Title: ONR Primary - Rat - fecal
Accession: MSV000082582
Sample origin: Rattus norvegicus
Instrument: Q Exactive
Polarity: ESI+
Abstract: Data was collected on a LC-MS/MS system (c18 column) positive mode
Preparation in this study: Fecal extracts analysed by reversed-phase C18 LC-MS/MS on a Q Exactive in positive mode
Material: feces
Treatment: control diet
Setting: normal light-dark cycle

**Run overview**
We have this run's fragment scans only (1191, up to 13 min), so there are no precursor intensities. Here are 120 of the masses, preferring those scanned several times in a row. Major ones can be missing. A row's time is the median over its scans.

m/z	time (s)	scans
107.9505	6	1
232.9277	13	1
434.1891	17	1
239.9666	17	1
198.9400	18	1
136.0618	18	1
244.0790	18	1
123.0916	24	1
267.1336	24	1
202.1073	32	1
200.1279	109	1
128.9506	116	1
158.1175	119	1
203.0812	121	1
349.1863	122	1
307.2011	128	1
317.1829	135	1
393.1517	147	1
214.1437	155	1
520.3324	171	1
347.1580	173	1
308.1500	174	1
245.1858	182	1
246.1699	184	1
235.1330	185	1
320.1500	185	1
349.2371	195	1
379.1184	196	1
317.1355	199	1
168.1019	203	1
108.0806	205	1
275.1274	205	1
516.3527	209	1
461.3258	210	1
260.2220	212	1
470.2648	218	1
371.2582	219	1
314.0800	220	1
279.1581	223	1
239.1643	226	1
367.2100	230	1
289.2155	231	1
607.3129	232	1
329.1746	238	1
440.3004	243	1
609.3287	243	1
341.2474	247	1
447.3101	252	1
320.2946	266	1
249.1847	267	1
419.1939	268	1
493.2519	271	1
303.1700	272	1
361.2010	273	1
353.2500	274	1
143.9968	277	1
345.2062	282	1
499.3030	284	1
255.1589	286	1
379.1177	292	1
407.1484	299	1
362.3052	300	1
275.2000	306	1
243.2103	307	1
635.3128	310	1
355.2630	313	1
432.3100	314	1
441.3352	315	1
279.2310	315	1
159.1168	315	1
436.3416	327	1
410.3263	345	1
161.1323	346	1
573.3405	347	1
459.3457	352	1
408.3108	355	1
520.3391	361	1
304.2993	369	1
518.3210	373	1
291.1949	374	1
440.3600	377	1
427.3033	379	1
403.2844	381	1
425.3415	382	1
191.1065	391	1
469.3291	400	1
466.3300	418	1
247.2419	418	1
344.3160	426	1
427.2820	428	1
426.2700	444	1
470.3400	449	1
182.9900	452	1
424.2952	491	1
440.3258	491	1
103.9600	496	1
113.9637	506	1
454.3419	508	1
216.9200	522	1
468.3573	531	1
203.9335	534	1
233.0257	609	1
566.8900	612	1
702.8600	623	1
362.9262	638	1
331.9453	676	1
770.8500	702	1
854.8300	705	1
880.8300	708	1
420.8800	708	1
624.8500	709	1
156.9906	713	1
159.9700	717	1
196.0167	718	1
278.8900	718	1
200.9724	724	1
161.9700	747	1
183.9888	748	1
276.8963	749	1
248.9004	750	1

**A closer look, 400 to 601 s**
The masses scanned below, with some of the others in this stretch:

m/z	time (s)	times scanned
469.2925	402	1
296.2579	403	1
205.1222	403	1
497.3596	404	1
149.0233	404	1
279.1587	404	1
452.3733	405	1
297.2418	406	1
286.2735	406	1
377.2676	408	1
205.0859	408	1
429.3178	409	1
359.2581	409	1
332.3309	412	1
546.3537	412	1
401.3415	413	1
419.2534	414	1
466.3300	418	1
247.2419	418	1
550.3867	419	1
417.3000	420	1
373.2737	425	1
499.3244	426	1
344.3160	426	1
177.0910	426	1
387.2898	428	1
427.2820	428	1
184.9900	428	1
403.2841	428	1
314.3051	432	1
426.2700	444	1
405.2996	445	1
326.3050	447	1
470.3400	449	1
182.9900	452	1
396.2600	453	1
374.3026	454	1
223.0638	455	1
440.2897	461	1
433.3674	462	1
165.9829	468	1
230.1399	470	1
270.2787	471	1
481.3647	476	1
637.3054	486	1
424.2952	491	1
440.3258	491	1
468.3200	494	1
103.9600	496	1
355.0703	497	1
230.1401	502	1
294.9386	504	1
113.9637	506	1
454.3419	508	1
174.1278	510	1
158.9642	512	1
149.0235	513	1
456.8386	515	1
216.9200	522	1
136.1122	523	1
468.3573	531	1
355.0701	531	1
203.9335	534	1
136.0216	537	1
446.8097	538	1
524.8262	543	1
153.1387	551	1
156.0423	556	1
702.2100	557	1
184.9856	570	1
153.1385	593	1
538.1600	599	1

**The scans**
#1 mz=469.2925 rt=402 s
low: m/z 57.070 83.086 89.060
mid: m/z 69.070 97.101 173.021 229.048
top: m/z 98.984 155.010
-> [M+H]+ of LPG O-16:1, C22H45O8P.
Fragment ions: 229.048 = C6H14O7P+ | 173.021 = C3H10O6P+ | 155.010 = C3H8O5P+ | 98.984 = H4O4P+ | 97.101 = C7H13+ | 89.060 = C4H9O2+ | 83.086 = C6H11+ | 69.070 = C5H9+ | 57.070 = C4H9+

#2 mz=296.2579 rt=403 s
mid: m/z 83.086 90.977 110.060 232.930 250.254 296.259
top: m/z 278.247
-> C18H34NO2+; most likely C18H33NO2 as [M+H]+. No structure assigned.
Fragment ions: 296.259 = C18H34NO2+ precursor | 278.247 = C18H32NO+ | 250.254 = C17H32N+ | 110.060 = C6H8NO+ | 83.086 = C6H11+

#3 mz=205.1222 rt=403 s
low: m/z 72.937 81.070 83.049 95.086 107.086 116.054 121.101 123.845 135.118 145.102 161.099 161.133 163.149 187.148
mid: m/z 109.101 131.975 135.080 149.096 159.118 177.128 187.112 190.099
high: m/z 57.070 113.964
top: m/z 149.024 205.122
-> Tentative composition C13H17O2+.

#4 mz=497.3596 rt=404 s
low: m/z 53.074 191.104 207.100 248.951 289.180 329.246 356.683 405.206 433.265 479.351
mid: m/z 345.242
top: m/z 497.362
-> Tentative composition C30H50NaO4+. This scan alone may not settle the call.
Fragment ions: 497.362 = C30H50NaO4+ precursor | 479.351 = C30H48NaO3+ | 329.246 = C20H34NaO2+ | 289.180 = C18H25O3+ | 207.100 = C10H16NaO3+ | 191.104 = C10H16NaO2+
Candidates for C30H50O4 [M+Na]+, with the chance of each: 0.28 Bryodulcosigenin, CC(CCC(O)C(C)(C)O)C1CCC2(C)C3CC=C4C(CCC(O)C4(C)C)C3(C)C(=O)CC12C | 0.72 not listed

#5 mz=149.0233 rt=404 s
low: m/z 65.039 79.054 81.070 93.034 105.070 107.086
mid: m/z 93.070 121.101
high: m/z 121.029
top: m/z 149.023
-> The ion is C8H5O3+.
Fragment ions: 149.023 = C8H5O3+ precursor | 121.029 = C7H5O2+ | 93.034 = C6H5O+ | 65.039 = C5H5+

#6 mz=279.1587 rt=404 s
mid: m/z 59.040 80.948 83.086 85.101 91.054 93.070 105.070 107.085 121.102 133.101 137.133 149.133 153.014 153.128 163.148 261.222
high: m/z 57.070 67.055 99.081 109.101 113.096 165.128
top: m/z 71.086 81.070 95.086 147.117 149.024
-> [M+H]+ of C16H22O4; a weak lead is Dibutyl phthalate, CCCCOC(=O)c1ccccc1C(=O)OCCCC or something close to it. Likely class: Benzene and substituted derivatives.
Fragment ions: 165.128 = C11H17O+ | 163.148 = C12H19+ | 153.128 = C10H17O+ | 149.133 = C11H17+ | 149.024 = C8H5O3+ | 147.117 = C11H15+ | 137.133 = C10H17+ | 133.101 = C10H13+ | 121.102 = C9H13+ | 113.096 = C7H13O+ | 109.101 = C8H13+ | 107.085 = C8H11+ | 105.070 = C8H9+ | 99.081 = C6H11O+ | 95.086 = C7H11+ | 93.070 = C7H9+ | 91.054 = C7H7+ | 85.101 = C6H13+ | 83.086 = C6H11+ | 81.070 = C6H9+ | 71.086 = C5H11+ | 67.055 = C5H7+ | 57.070 = C4H9+

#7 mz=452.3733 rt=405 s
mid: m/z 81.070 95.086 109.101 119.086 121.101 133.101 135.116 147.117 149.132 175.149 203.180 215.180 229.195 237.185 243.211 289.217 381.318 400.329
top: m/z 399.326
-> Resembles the [M+NH4]+ spectrum of ChenoDeoxyCholic acid (CC(CCC(=O)O)C1CCC2C3C(O)CC4CC(O)CCC4(C)C3CCC12C, m/z 410.3265); the precursor differs by +C3H6. Likely C27H46O4, observed as [M+NH4]+. The link is tentative.
Fragment ions: 399.326 = C27H43O2+ | 381.318 = C27H41O+ | 243.211 = C18H27+ | 237.185 = C15H25O2+ | 229.195 = C17H25+ | 215.180 = C16H23+ | 203.180 = C15H23+ | 175.149 = C13H19+ | 149.132 = C11H17+ | 147.117 = C11H15+ | 135.116 = C10H15+ | 133.101 = C10H13+ | 121.101 = C9H13+ | 119.086 = C9H11+ | 109.101 = C8H13+ | 95.086 = C7H11+ | 81.070 = C6H9+

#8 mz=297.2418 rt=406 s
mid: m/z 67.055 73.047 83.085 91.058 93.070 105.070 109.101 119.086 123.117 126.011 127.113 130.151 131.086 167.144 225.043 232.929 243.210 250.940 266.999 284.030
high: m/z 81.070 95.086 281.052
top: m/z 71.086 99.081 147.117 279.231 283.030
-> Tentatively the lipid FA 18:2;O (C18H32O3, [M+H]+).
Fragment ions: 279.231 = C18H31O2+ | 243.210 = C18H27+ | 167.144 = C11H19O+ | 147.117 = C11H15+ | 131.086 = C10H11+ | 127.113 = C8H15O+ | 123.117 = C9H15+ | 119.086 = C9H11+ | 109.101 = C8H13+ | 105.070 = C8H9+ | 99.081 = C6H11O+ | 95.086 = C7H11+ | 93.070 = C7H9+ | 83.085 = C6H11+ | 81.070 = C6H9+ | 71.086 = C5H11+ | 67.055 = C5H7+

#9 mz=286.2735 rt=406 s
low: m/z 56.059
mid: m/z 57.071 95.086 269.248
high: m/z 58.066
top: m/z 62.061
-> Lipid: NAE 15:0 (C17H35NO2, [M+H]+).
Fragment ions: 269.248 = C17H33O2+ | 95.086 = C7H11+ | 62.061 = C2H8NO+ | 58.066 = C3H8N+ | 57.071 = C4H9+

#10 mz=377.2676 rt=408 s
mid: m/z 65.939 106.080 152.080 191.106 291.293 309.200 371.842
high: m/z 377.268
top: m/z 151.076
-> Tentative composition C23H37O4+. This scan alone may not settle the call.
Fragment ions: 377.268 = C23H37O4+ precursor | 191.106 = C12H15O2+ | 151.076 = C9H11O2+
Candidates for C23H36O4 [M+H]+, with the chance of each: 0.31 9'-Carboxy-gamma-chromanol, Cc1c(O)cc2c(c1C)OC(C)(CCCC(C)CCCC(C)C(=O)O)CC2 | 0.11 3-decyl-4-[2-(3,4-dimethoxyphenyl)ethyl]oxetan-2-one, CCCCCCCCCCC1C(=O)OC1CCc1ccc(OC)c(OC)c1 | 0.04 COc1cc(C)cc2c1CCC(C)(CCC1C(C)(C)CCCC1(O)CO)O2 | 0.54 not listed

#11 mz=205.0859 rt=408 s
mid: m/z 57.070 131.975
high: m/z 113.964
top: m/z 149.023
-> [M+H-H2O]+ of C12H14O4, probably Monobutyl phthalate, CCCCOC(=O)c1ccccc1C(=O)O. Likely class: Benzene and substituted derivatives.
Fragment ions: 149.023 = C8H5O3+ (*C(=O)c1ccccc1C(=O)O) | 57.070 = C4H9+ (*CCCC)
Candidates for C12H14O4 [M+H-H2O]+, with the chance of each: 0.73 Monobutyl phthalate, CCCCOC(=O)c1ccccc1C(=O)O | 0.27 not listed

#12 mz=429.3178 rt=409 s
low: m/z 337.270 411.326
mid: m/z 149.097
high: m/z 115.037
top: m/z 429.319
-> C22H46NaO6+; most likely C22H46O6 as [M+Na]+. No structure assigned.
Fragment ions: 429.319 = C22H46NaO6+ precursor | 337.270 = C19H38NaO3+ | 149.097 = C10H13O+ | 115.037 = C3H8NaO3+

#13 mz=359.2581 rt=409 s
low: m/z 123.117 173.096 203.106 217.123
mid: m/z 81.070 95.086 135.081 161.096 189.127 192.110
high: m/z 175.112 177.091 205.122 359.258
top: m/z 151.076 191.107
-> The ion is C23H35O3+.
Fragment ions: 359.258 = C23H35O3+ precursor | 217.123 = C14H17O2+ | 205.122 = C13H17O2+ | 203.106 = C13H15O2+ | 191.107 = C12H15O2+ | 189.127 = C13H17O+ | 177.091 = C11H13O2+ | 175.112 = C12H15O+ | 173.096 = C12H13O+ | 161.096 = C11H13O+ | 151.076 = C9H11O2+ | 135.081 = C9H11O+ | 123.117 = C9H15+ | 95.086 = C7H11+ | 81.070 = C6H9+

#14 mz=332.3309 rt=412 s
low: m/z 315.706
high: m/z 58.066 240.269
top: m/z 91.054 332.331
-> The ion is C23H42N+. Likely class: Benzene and substituted derivatives.
Fragment ions: 332.331 = C23H42N+ precursor | 240.269 = C16H34N+ | 91.054 = C7H7+ | 58.066 = C3H8N+

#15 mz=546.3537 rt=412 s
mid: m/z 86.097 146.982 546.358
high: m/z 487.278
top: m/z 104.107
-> Lipid LPC 18:0 (C26H54NO7P, [M+Na]+), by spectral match. Branching and the place of the chain on the backbone are not determined. (lysophosphatidylcholine).
Fragment ions: 546.358 = C26H54NNaO7P+ precursor | 487.278 = C23H45NaO7P+ | 146.982 = C2H5NaO4P+ | 104.107 = C5H14NO+ | 86.097 = C5H12N+

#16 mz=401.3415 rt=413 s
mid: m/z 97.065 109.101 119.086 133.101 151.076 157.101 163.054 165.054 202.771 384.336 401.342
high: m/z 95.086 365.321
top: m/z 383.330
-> The ion is C27H45O2+. Likely class: Steroids and steroid derivatives.
Fragment ions: 401.342 = C27H45O2+ precursor | 383.330 = C27H43O+ | 365.321 = C27H41+ | 157.101 = C12H13+ | 151.076 = C9H11O2+ | 133.101 = C10H13+ | 119.086 = C9H11+ | 109.101 = C8H13+ | 97.065 = C6H9O+ | 95.086 = C7H11+

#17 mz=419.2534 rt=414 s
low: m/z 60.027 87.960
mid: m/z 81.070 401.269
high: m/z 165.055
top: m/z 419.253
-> Ranked ion formulas (unconfirmed): C19H41NaO6P+, score 0.21; C23H35N2O5+, score 0.14. By mass alone: 81.070 C6H9+.

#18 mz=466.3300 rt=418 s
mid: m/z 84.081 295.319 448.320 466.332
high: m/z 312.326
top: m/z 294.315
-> C23H49NO6P+; most likely C23H48NO6P as [M+H]+. No structure assigned. Likely class: Glycerophospholipids.
Fragment ions: 466.332 = C23H49NO6P+ precursor | 448.320 = C23H47NO5P+ | 312.326 = C20H42NO+ | 294.315 = C20H40N+ | 84.081 = C5H10N+
Candidates for C23H48NO6P [M+H]+, with the chance of each: 0.09 CCCCCCCCC=CCCCCCCCCNCCOP(=O)(O)OCC(O)CO (in silico) | 0.91 not listed

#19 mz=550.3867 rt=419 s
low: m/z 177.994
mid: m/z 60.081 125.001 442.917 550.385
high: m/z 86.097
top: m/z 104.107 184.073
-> Lipid: LPC 20:1 (C28H56NO7P, [M+H]+). Double-bond position and branching are not determined.
Fragment ions: 550.385 = C28H57NO7P+ precursor | 184.073 = C5H15NO4P+ | 125.001 = C2H6O4P+ | 104.107 = C5H14NO+ | 86.097 = C5H12N+ | 60.081 = C3H10N+

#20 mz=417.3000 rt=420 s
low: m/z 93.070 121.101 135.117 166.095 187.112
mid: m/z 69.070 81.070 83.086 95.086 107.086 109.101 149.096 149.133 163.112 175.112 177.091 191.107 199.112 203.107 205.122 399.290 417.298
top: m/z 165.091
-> The ion is C26H41O4+. Likely class: Prenol lipids.
Fragment ions: 417.298 = C26H41O4+ precursor | 399.290 = C26H39O3+ | 205.122 = C13H17O2+ | 203.107 = C13H15O2+ | 199.112 = C14H15O+ | 191.107 = C12H15O2+ | 187.112 = C13H15O+ | 177.091 = C11H13O2+ | 175.112 = C12H15O+ | 165.091 = C10H13O2+ | 163.112 = C11H15O+ | 149.133 = C11H17+ | 149.096 = C10H13O+ | 135.117 = C10H15+ | 121.101 = C9H13+ | 109.101 = C8H13+ | 107.086 = C8H11+ | 95.086 = C7H11+ | 93.070 = C7H9+ | 83.086 = C6H11+ | 81.070 = C6H9+ | 69.070 = C5H9+

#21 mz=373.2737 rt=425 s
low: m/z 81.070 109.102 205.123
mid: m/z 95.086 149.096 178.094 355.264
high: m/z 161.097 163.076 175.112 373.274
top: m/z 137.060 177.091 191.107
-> The ion is C24H37O3+.
Fragment ions: 373.274 = C24H37O3+ precursor | 355.264 = C24H35O2+ | 205.123 = C13H17O2+ | 191.107 = C12H15O2+ | 177.091 = C11H13O2+ | 175.112 = C12H15O+ | 163.076 = C10H11O2+ | 161.097 = C11H13O+ | 149.096 = C10H13O+ | 137.060 = C8H9O2+ | 109.102 = C8H13+ | 95.086 = C7H11+ | 81.070 = C6H9+

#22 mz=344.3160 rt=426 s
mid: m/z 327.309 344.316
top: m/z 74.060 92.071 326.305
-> C20H42NO3+; most likely C20H41NO3 as [M+H]+. No structure assigned.
Fragment ions: 344.316 = C20H42NO3+ precursor | 326.305 = C20H40NO2+ | 92.071 = C3H10NO2+ | 74.060 = C3H8NO+

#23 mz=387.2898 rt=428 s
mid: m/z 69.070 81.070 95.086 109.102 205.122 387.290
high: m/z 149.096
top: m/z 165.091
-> The ion is C25H39O3+. Likely class: Benzopyrans.
Fragment ions: 387.290 = C25H39O3+ precursor | 205.122 = C13H17O2+ | 165.091 = C10H13O2+ | 149.096 = C10H13O+ | 109.102 = C8H13+ | 95.086 = C7H11+ | 81.070 = C6H9+ | 69.070 = C5H9+

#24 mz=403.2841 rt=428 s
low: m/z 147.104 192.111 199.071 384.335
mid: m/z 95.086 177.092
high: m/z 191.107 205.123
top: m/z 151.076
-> The ion is C25H39O4+.
Fragment ions: 205.123 = C13H17O2+ | 191.107 = C12H15O2+ | 177.092 = C11H13O2+ | 151.076 = C9H11O2+ | 95.086 = C7H11+

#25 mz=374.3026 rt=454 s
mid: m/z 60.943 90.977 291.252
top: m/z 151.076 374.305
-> The ion is C22H41NNaO2+. This ion alone may not settle the call.
Fragment ions: 374.305 = C22H41NNaO2+ precursor | 151.076 = C9H11O2+

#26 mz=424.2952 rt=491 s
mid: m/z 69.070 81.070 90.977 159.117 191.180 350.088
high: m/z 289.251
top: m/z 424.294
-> Tentative composition C26H38N3O2+.
Fragment ions: 424.294 = C26H38N3O2+ precursor | 289.251 = C18H31N3+• | 191.180 = C14H23+ | 159.117 = C12H15+ | 81.070 = C6H9+ | 69.070 = C5H9+

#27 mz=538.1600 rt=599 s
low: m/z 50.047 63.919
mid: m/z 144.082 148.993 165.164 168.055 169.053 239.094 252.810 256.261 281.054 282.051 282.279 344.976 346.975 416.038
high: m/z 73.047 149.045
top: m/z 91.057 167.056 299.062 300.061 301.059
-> By mass alone: 168.055 C10H6N3+, 165.164 C12H21+, 144.082 C10H10N+.

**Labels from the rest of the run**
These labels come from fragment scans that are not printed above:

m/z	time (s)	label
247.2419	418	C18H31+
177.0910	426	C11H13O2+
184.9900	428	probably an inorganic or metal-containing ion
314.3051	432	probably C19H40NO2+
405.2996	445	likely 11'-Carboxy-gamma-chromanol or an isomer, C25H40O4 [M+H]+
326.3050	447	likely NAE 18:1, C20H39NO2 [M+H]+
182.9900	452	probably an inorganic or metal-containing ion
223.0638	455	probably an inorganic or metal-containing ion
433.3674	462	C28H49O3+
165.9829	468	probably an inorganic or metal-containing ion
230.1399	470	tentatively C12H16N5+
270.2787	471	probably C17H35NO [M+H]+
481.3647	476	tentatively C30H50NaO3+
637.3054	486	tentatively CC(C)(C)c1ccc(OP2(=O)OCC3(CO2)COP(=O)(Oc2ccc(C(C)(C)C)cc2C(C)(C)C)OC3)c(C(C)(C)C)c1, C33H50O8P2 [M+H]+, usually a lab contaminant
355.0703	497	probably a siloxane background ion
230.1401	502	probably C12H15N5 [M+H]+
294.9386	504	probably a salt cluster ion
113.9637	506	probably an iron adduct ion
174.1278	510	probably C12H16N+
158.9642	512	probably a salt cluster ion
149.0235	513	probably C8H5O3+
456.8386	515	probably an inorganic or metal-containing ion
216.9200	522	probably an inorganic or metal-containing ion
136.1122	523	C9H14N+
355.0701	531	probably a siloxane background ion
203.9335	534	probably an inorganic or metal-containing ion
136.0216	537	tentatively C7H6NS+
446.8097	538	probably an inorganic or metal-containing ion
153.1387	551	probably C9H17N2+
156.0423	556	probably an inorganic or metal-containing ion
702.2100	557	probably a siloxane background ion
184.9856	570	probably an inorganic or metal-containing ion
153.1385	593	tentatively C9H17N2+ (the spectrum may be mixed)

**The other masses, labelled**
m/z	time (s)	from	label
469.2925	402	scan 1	LPG O-16:1, C22H45O8P [M+H]+
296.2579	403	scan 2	probably C18H33NO2 [M+H]+
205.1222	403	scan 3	tentatively C13H17O2+
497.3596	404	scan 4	tentatively C30H50NaO4+
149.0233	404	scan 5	C8H5O3+
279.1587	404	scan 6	tentatively Dibutyl phthalate or an isomer, C16H22O4 [M+H]+, usually a lab contaminant
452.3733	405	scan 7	probably C27H46O4 [M+NH4]+
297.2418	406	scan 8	tentatively FA 18:2;O, C18H32O3 [M+H]+
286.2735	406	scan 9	NAE 15:0, C17H35NO2 [M+H]+
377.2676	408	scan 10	tentatively C23H37O4+
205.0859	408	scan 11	likely Monobutyl phthalate, C12H14O4 [M+H-H2O]+, usually a lab contaminant
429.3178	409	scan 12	probably C22H46O6 [M+Na]+
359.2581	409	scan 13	C23H35O3+
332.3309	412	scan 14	C23H42N+
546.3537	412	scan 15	putatively LPC 18:0, C26H54NO7P [M+Na]+
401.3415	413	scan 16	C27H45O2+
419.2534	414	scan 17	not assigned
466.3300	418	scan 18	probably C23H48NO6P [M+H]+
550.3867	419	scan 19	LPC 20:1, C28H56NO7P [M+H]+
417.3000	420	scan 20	C26H41O4+
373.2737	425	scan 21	C24H37O3+
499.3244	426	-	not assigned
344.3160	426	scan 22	probably C20H41NO3 [M+H]+
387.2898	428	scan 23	C25H39O3+
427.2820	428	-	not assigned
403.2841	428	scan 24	C25H39O4+
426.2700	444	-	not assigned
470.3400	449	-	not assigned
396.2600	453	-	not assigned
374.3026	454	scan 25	probably C22H41NNaO2+
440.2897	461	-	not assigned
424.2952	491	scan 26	tentatively C26H38N3O2+
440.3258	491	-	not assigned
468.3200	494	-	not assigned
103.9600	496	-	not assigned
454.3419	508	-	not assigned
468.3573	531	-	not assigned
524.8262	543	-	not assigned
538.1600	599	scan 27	not assigned